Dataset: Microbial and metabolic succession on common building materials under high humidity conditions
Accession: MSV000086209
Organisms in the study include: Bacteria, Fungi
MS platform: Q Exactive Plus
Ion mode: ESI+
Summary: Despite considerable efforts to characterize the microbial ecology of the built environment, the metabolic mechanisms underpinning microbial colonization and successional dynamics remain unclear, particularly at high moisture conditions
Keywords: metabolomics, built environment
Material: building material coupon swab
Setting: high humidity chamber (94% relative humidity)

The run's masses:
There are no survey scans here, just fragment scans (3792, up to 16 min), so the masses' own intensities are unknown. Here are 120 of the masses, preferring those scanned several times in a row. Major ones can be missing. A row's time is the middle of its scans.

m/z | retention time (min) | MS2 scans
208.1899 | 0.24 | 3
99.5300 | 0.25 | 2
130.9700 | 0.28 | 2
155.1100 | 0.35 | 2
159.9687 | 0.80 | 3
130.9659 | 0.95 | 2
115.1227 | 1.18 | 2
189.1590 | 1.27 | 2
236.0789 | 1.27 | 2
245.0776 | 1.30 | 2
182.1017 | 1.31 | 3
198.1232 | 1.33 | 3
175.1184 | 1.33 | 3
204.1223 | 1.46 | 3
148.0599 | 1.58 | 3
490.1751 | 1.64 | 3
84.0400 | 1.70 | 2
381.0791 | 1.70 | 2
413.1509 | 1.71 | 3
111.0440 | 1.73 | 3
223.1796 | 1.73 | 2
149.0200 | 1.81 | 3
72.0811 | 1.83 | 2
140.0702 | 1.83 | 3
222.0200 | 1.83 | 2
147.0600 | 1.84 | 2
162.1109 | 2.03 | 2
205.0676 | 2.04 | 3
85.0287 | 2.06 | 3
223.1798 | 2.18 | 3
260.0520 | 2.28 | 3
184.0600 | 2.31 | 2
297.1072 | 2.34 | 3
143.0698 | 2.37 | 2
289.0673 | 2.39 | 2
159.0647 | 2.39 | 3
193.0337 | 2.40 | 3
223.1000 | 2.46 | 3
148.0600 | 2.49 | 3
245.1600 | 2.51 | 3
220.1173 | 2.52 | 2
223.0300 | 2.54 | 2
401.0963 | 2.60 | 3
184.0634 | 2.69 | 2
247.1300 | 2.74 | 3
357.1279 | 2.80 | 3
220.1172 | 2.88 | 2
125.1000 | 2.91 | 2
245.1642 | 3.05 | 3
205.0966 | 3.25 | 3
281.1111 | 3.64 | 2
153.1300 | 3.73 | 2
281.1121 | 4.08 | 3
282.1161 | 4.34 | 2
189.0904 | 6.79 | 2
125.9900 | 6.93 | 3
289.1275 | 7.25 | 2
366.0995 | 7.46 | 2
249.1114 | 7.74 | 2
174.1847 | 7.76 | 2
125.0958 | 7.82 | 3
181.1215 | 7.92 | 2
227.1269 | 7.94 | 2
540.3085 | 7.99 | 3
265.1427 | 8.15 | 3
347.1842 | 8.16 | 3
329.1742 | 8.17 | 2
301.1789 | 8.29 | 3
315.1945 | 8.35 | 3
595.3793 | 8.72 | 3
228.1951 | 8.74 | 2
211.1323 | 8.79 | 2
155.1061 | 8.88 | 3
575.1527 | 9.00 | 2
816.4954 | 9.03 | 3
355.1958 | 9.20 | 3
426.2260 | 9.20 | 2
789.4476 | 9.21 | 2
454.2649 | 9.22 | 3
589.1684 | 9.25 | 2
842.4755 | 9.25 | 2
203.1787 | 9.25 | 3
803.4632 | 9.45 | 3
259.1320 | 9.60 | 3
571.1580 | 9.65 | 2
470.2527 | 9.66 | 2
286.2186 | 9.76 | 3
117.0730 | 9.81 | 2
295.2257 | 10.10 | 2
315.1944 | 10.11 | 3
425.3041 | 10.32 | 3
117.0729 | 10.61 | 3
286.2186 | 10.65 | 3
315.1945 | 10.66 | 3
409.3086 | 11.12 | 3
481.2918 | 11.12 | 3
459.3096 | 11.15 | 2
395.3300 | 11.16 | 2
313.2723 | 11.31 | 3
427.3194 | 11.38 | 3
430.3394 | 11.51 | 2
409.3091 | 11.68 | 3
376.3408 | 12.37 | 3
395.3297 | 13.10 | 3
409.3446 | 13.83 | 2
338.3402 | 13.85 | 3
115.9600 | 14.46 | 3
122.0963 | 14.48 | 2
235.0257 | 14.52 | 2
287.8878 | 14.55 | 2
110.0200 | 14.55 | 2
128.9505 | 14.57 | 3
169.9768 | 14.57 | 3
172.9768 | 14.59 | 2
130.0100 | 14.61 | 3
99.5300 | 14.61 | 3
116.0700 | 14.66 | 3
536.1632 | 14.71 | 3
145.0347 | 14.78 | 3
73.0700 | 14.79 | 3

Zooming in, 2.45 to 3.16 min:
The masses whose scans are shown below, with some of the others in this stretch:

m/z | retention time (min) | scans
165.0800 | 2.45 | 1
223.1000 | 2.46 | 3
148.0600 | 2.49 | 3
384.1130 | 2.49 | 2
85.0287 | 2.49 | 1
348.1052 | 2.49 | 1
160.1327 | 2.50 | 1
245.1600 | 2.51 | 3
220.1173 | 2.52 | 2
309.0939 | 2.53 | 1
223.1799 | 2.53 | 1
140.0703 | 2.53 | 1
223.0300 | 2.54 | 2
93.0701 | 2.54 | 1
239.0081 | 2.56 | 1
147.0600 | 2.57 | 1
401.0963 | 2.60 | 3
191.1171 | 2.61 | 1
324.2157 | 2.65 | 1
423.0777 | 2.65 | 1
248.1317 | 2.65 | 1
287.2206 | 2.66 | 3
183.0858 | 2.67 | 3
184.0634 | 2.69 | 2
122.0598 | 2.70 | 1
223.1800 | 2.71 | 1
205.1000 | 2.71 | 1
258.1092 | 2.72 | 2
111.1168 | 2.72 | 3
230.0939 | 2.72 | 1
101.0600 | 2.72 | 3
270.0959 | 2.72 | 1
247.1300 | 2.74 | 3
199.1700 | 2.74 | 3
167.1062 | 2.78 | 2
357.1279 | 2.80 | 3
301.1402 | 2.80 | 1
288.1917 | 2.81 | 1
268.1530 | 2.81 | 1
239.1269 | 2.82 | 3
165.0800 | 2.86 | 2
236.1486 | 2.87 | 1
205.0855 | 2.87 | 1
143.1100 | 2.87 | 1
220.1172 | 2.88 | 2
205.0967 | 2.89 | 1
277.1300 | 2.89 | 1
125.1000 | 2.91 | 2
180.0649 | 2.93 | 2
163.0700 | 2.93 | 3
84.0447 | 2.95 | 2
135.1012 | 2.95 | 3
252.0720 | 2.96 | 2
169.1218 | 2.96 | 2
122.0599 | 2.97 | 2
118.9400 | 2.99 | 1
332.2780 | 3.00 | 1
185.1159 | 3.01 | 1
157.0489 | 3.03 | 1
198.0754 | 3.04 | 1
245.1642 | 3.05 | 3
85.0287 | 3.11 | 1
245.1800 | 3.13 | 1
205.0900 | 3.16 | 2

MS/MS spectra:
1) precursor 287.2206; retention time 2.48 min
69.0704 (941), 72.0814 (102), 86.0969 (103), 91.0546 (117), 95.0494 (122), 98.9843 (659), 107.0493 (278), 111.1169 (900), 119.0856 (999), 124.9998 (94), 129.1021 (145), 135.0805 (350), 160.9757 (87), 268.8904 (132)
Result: Fragments with one fitting formula: 111.1169 C8H15+, 86.0969 C5H12N+, 69.0704 C5H9+. No confident formula. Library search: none.

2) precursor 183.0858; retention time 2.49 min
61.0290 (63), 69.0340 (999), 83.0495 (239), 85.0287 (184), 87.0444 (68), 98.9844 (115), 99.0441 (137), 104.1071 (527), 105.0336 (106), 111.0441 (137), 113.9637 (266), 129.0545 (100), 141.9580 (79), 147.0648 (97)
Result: Mass differences fit 3 H2O to 129.0545. Assigned ions: 83.0495 C5H7O+, 69.0340 C4H5O+. [M+H]+ of C6H14O6; probably Mannitol, OCC(O)C(O)C(O)C(O)CO or a near isomer. Estimated probability 0.87.

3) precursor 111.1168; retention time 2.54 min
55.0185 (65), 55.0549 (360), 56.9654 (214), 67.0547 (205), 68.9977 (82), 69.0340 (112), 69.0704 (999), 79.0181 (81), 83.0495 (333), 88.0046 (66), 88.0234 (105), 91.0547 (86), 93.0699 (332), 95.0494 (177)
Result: Assigned ions: 69.0704 C5H9+, 67.0547 C5H7+, 55.0549 C4H7+. Composition C8H15+; not identified further. Estimated probability 1.00.

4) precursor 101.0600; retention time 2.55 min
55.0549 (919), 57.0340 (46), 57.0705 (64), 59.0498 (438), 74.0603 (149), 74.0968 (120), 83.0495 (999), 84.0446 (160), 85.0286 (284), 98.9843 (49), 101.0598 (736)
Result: Fragments: 85.0286 C4H5O2+, 83.0495 C5H7O+, 59.0498 C3H7O+, 55.0549 C4H7+. C5H9O2+; most likely C5H8O2 as [M+H]+. No structure assigned. Estimated probability 0.98.
Structure candidates for C5H8O2 [M+H]+, most likely first:
Acetylacetone, CC(=O)CC(C)=O (35%)
4-Oxopentanal, CC(=O)CCC=O (10%)
Glutaraldehyde, O=CCCCC=O (9%)
none of these (46%)

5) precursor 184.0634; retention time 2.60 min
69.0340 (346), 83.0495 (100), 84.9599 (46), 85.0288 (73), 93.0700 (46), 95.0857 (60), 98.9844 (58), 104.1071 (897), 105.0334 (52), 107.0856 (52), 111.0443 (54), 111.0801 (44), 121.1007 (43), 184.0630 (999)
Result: Mass differences fit SO3 to 104.1071. [M+H]+ of C5H13NO4S; best candidate, uncertain: choline sulfate, C[N+](C)(C)CCOS(=O)(=O)[O-]. A better scan would help confirm this. Estimated probability 0.66.
Structure candidates for C5H13NO4S [M+H]+, most likely first:
choline sulfate, C[N+](C)(C)CCOS(=O)(=O)[O-] (66%)
none of these (34%)

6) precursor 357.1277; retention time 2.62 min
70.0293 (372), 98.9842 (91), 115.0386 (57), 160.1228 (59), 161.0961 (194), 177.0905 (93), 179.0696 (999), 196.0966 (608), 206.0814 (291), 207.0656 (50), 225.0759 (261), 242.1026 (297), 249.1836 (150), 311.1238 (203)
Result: Mass differences fit CH2O2 to 311.1238. Assigned product ions: 242.1026 C11H16NO5+, 225.0759 C11H13O5+, 206.0814 C11H12NO3+, 196.0966 C10H14NO3+, 179.0696 C10H11O3+, 70.0293 C3H4NO+. Best ion formula, uncertain: C15H21N2O8+. Estimated probability 0.83.

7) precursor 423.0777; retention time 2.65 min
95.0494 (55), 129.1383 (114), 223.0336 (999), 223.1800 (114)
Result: Best ion formula, uncertain: C10H26NaO12P2+. This ion alone may not settle the call. Estimated probability 0.79.

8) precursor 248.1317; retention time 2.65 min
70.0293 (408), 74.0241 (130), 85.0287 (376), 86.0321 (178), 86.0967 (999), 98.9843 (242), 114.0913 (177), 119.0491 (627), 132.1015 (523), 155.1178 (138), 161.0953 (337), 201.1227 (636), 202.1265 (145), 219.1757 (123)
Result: C10H19N2O5+; most likely C10H18N2O5 as [M+H]+. No structure assigned. The selected precursor is its M+1 isotope peak. Estimated probability 0.87.

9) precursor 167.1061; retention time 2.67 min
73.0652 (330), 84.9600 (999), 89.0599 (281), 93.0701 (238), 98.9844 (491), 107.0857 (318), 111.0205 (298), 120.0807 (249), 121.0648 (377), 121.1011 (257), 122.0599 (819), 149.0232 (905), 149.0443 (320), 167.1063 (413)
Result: Mass differences fit CH2O2 to 121.1011, C2H6O to 121.0648, C2H4O2 to 107.0857, C6H6 to 89.0599. Fragments with one fitting formula: 122.0599 C7H8NO+, 121.0648 C8H9O+, 107.0857 C8H11+, 89.0599 C4H9O2+, 73.0652 C4H9O+. Commonly read as 89.0599 (polyethylene glycol unit), though other structures fit. No confident formula. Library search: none.

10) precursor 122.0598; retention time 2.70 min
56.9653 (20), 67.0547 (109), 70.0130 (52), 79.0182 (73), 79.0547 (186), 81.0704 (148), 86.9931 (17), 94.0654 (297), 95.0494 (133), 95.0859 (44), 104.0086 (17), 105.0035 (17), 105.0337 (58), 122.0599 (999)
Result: Assigned product ions: 95.0494 C6H7O+, 94.0654 C6H8N+, 79.0547 C6H7+. Composition C7H8NO+; not identified further. Estimated probability 0.99.
Structure candidates for C7H9NO2 [M+H-H2O]+, most likely first:
Gabaculine, NC1C=CC=C(C(=O)O)C1 (22%)
4-[amino(hydroxy)methyl]phenol, NC(O)c1ccc(O)cc1 (6%)
3,4-Dihydroxybenzylamine, NCc1ccc(O)c(O)c1 (3%)
none of these (69%)

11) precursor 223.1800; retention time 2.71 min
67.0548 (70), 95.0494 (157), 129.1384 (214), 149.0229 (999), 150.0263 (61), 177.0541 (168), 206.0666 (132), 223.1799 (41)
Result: Composition C13H23N2O+; not identified further. A better scan would help confirm this. Some main peaks are unassigned, so the spectrum may be mixed.

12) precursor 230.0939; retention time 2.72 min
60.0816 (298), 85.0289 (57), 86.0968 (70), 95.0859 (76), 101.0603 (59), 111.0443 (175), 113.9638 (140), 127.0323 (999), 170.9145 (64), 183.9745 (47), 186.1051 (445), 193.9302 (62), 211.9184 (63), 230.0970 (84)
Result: Composition C9H16N3O2S+; not identified further. Estimated probability 1.00. Class: Carboxylic acids and derivatives.

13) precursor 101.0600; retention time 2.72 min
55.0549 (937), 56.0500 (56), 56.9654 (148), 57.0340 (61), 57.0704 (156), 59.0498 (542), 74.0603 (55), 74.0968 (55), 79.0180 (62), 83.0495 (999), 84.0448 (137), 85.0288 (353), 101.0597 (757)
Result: Fragment formulas: 83.0495 C5H7O+, 59.0498 C3H7O+, 55.0549 C4H7+. C5H9O2+; most likely C5H8O2 as [M+H]+. No structure assigned. Estimated probability 0.99.
Structure candidates for C5H8O2 [M+H]+, most likely first:
Acetylacetone, CC(=O)CC(C)=O (35%)
4-Oxopentanal, CC(=O)CCC=O (10%)
Glutaraldehyde, O=CCCCC=O (9%)
none of these (46%)

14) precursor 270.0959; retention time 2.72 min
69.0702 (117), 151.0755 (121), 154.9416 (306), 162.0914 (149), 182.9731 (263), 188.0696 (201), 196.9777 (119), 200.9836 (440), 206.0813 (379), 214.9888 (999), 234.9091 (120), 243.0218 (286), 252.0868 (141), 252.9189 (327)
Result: Mass differences fit H2O to 252.0868, CH2O2 + H2O to 206.0813. Peaks explained: 206.0813 C11H12NO3+, 188.0696 C11H10NO2+. C12H16NO6+; most likely C12H15NO6 as [M+H]+. No structure assigned. Some main peaks are unassigned, so the spectrum may be mixed.

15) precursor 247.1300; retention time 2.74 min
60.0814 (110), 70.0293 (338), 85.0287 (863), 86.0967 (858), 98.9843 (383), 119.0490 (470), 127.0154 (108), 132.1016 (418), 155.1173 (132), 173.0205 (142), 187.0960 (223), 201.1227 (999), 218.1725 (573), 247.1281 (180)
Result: Assigned product ions: 201.1227 C9H17N2O3+, 85.0287 C4H5O2+. C10H19N2O5+; most likely C10H18N2O5 as [M+H]+. No structure assigned. Estimated probability 0.83.

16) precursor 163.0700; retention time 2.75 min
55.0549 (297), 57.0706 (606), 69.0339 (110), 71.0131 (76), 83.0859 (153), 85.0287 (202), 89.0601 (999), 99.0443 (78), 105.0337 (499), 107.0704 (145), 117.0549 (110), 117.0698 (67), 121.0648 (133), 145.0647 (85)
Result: Fragments with one fitting formula: 117.0549 C5H9O3+, 107.0704 C4H11O3+, 89.0601 C4H9O2+, 85.0287 C4H5O2+, 71.0131 C3H3O2+. Commonly read as 89.0601 (polyethylene glycol unit), though other structures fit. No confident formula. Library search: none.

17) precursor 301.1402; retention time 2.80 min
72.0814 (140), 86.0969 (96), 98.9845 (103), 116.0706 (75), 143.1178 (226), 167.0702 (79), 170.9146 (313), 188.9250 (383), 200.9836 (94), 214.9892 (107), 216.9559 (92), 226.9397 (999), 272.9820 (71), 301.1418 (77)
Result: Fragments with one fitting formula: 143.1178 C7H15N2O+, 116.0706 C5H10NO2+, 86.0969 C5H12N+. No confident formula. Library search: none.

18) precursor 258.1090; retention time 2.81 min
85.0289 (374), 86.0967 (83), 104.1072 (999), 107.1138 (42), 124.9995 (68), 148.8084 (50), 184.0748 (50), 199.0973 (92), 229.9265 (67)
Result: Peaks explained: 104.1072 C5H14NO+, 86.0967 C5H12N+, 85.0289 C4H5O2+. Composition C8H21NO6P+; not identified further. Estimated probability 0.96.

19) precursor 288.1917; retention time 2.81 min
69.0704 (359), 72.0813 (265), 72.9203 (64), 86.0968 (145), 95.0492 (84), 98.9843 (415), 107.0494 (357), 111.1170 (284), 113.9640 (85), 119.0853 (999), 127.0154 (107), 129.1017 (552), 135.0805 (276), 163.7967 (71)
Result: Assigned product ions: 129.1017 C6H13N2O+, 119.0853 C9H11+, 107.0494 C7H7O+, 69.0704 C5H9+. Best ion formula, uncertain: C13H26N3O4+. Estimated probability 0.73.

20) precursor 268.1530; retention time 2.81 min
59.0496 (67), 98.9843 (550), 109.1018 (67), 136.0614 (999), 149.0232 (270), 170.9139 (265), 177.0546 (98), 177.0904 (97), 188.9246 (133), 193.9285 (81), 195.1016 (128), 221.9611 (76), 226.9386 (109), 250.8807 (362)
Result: Best ion formula, uncertain: C14H22NO4+. A better scan would help confirm this. Some main peaks are unassigned, so the spectrum may be mixed.

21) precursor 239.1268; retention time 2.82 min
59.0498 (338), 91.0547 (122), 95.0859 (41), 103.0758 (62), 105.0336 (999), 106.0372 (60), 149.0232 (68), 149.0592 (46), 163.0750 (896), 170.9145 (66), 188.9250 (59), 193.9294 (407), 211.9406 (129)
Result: Fragment formulas: 163.0750 C10H11O2+, 105.0336 C7H5O+, 91.0547 C7H7+, 59.0498 C3H7O+. C13H19O4+; most likely C13H18O4 as [M+H]+. No structure assigned. Estimated probability 0.95.
Structure candidates for C13H18O4 [M+H]+, most likely first:
2-[2-(2-methoxyethoxy)ethoxy]-1-phenylethanone, COCCOCCOCC(=O)c1ccccc1 (14%)
1-(2-hydroxypropoxy)propan-2-yl benzoate, CC(O)COCC(C)OC(=O)c1ccccc1 (9%)
none of these (77%)

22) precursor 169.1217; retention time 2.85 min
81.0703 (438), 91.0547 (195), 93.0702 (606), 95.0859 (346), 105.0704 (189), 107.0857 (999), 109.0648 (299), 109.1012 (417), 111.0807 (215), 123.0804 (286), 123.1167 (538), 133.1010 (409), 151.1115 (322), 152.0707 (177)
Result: Fragments: 133.1010 C10H13+, 123.1167 C9H15+, 109.1012 C8H13+, 107.0857 C8H11+, 93.0702 C7H9+, 81.0703 C6H9+. Composition C10H17O2+; not identified further. Estimated probability 1.00.

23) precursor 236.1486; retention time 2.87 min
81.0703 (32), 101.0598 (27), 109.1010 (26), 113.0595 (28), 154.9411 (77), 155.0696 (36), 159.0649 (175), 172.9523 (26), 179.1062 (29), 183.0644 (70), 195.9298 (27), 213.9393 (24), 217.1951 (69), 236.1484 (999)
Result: Best ion formula, uncertain: C10H22NO5+. A better scan would help confirm this. Estimated probability 0.81.

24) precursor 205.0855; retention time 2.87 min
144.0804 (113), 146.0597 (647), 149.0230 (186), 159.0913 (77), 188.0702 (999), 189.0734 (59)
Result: Mass differences fit C4H8 to 149.0230. Best ion formula, uncertain: C12H13O3+. A better scan would help confirm this. Some main peaks are unassigned, so the spectrum may be mixed.

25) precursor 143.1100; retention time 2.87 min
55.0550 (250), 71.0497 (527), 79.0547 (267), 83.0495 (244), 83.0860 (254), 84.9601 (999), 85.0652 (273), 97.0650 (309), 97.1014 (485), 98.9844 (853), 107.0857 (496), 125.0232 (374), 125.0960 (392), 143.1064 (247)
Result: No confident formula. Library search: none.

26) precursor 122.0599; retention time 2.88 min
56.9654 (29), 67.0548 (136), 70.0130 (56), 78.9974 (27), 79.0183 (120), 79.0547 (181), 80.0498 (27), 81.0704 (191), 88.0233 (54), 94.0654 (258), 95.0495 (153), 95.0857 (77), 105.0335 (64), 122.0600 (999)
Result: Fragments: 94.0654 C6H8N+, 79.0547 C6H7+. Composition C7H8NO+; not identified further. Estimated probability 1.00.
Structure candidates, most likely first:
Benzamide, NC(=O)c1ccccc1 as [M+H]+ (17%)
Gabaculine, NC1C=CC=C(C(=O)O)C1 as [M+H-H2O]+ (7%)
NC=C1C=CC=CC1=O as [M+H]+ (3%)
6-aminocyclohexa-1,3-diene-1-carboxylic acid, NC1CC=CC=C1C(=O)O as [M+H-H2O]+ (3%)
none of these (70%)

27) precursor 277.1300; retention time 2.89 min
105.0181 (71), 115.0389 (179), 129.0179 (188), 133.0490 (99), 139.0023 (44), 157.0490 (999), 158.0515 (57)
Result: Fragments with one fitting formula: 115.0389 C5H7O3+, 105.0181 C3H5O4+. No confident formula. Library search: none.

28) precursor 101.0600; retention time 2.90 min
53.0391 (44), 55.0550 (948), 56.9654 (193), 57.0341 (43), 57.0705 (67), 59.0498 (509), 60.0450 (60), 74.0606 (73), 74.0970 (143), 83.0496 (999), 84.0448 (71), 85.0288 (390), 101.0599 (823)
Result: Fragments: 83.0496 C5H7O+, 59.0498 C3H7O+, 55.0550 C4H7+. C5H9O2+; most likely C5H8O2 as [M+H]+. No structure assigned. Estimated probability 0.99.
Structure candidates for C5H8O2 [M+H]+, most likely first:
Acetylacetone, CC(=O)CC(C)=O (35%)
4-Oxopentanal, CC(=O)CCC=O (10%)
Glutaraldehyde, O=CCCCC=O (9%)
none of these (46%)

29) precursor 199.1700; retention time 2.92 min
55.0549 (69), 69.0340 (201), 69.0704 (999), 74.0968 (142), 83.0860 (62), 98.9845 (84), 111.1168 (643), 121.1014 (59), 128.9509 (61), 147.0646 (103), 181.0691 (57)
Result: Fragment formulas: 121.1014 C9H13+, 111.1168 C8H15+, 83.0860 C6H11+, 69.0704 C5H9+, 69.0340 C4H5O+, 55.0549 C4H7+. C12H23O2+; most likely C12H22O2 as [M+H]+. No structure assigned. Estimated probability 0.78.

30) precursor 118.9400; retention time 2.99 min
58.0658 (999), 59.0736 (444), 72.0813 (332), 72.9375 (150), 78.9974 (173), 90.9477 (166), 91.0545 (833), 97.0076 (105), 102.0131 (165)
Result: No confident formula. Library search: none.

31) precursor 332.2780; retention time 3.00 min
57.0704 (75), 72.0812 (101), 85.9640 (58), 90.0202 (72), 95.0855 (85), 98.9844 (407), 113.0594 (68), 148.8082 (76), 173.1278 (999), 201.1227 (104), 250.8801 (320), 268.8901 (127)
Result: Best ion formula, uncertain: C18H38NO4+. The call may need more than this one scan. Some main peaks are unassigned, so the spectrum may be mixed.

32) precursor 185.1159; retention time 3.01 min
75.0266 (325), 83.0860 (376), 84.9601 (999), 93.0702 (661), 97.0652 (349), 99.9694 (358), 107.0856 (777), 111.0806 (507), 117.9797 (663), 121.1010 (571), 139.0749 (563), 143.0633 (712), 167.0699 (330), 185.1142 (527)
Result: Mass differences fit C2H6O to 139.0749, CH2O2 + H2O to 121.1010. Fragments with one fitting formula: 121.1010 C9H13+, 111.0806 C7H11O+, 107.0856 C8H11+, 93.0702 C7H9+, 83.0860 C6H11+. No confident formula. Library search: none.

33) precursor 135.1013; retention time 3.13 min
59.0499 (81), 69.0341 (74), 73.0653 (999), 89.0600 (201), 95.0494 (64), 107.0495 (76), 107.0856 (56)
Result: Mass differences fit C2H6O to 89.0600. Assigned ions: 89.0600 C4H9O2+, 73.0653 C4H9O+, 69.0341 C4H5O+, 59.0499 C3H7O+. Likely 2-(2-Ethoxyethoxy)ethanol, CCOCCOCCO (C6H14O3, [M+H]+). Estimated probability 0.79.
Structure candidates for C6H14O3 [M+H]+, most likely first:
2-(2-Ethoxyethoxy)ethanol, CCOCCOCCO (79%)
none of these (21%)

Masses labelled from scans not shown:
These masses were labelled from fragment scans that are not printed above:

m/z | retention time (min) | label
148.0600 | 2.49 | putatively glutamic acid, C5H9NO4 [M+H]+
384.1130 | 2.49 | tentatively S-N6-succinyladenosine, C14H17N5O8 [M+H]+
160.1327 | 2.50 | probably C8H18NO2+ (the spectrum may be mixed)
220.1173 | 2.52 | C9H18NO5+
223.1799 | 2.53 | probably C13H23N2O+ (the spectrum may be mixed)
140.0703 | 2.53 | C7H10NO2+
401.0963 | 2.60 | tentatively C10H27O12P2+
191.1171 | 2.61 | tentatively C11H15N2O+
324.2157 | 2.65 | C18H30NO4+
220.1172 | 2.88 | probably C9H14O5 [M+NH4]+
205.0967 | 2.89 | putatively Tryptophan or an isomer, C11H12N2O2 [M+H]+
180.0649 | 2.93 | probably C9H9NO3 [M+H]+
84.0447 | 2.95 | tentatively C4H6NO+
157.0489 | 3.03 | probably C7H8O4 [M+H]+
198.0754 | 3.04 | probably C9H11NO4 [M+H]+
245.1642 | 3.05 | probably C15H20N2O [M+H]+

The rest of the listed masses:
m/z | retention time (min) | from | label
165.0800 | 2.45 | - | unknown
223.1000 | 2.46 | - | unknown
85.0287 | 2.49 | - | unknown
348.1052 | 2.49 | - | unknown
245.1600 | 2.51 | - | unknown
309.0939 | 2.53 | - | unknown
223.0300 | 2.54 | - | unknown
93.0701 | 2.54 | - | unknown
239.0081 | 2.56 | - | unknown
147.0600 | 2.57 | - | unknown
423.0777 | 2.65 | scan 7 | tentatively C10H26NaO12P2+
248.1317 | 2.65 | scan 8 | perhaps an isotope peak of C10H19N2O5+
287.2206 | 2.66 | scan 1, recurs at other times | unknown (perhaps background, or a peak's tail)
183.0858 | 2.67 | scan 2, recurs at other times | likely Mannitol or an isomer, C6H14O6 [M+H]+ (perhaps background, or a peak's tail)
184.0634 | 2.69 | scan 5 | tentatively choline sulfate, C5H13NO4S [M+H]+
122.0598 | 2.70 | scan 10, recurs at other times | C7H8NO+ (perhaps background, or a peak's tail)
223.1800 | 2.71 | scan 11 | probably C13H23N2O+ (the spectrum may be mixed)
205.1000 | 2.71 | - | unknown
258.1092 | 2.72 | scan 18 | C8H21NO6P+
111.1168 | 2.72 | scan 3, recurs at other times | C8H15+ (perhaps background, or a peak's tail)
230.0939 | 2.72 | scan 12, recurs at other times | C9H16N3O2S+ (perhaps background, or a peak's tail)
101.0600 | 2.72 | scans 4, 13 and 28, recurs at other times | probably C5H8O2 [M+H]+ (perhaps background, or a peak's tail)
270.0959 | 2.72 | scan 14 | probably C12H15NO6 [M+H]+ (the spectrum may be mixed)
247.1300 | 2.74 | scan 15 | probably C10H18N2O5 [M+H]+
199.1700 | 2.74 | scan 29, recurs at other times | probably C12H22O2 [M+H]+ (perhaps background, or a peak's tail)
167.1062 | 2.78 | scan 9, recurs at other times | unknown (perhaps background, or a peak's tail)
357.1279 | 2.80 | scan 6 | tentatively C15H21N2O8+
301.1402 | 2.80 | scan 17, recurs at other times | unknown (perhaps background, or a peak's tail)
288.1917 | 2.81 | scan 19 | tentatively C13H26N3O4+
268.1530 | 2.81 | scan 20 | tentatively C14H22NO4+ (the spectrum may be mixed)
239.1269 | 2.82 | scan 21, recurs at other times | probably C13H18O4 [M+H]+ (perhaps background, or a peak's tail)
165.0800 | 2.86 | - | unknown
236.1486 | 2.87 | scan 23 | tentatively C10H22NO5+
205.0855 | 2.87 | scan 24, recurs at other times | tentatively C12H13O3+ (the spectrum may be mixed) (perhaps background, or a peak's tail)
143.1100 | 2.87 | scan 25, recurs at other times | unknown (perhaps background, or a peak's tail)
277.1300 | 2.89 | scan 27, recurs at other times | unknown (perhaps background, or a peak's tail)
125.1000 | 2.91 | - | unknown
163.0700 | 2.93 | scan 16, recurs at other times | unknown (perhaps background, or a peak's tail)
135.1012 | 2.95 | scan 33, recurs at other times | likely 2-(2-Ethoxyethoxy)ethanol, C6H14O3 [M+H]+, usually a lab contaminant (perhaps background, or a peak's tail)
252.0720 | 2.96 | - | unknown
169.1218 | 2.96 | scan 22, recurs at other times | C10H17O2+ (perhaps background, or a peak's tail)
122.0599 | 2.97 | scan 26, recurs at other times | C7H8NO+ (perhaps background, or a peak's tail)
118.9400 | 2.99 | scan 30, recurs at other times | unknown (perhaps background, or a peak's tail)
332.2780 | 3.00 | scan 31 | tentatively C18H38NO4+ (the spectrum may be mixed)
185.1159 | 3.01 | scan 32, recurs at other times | unknown (perhaps background, or a peak's tail)
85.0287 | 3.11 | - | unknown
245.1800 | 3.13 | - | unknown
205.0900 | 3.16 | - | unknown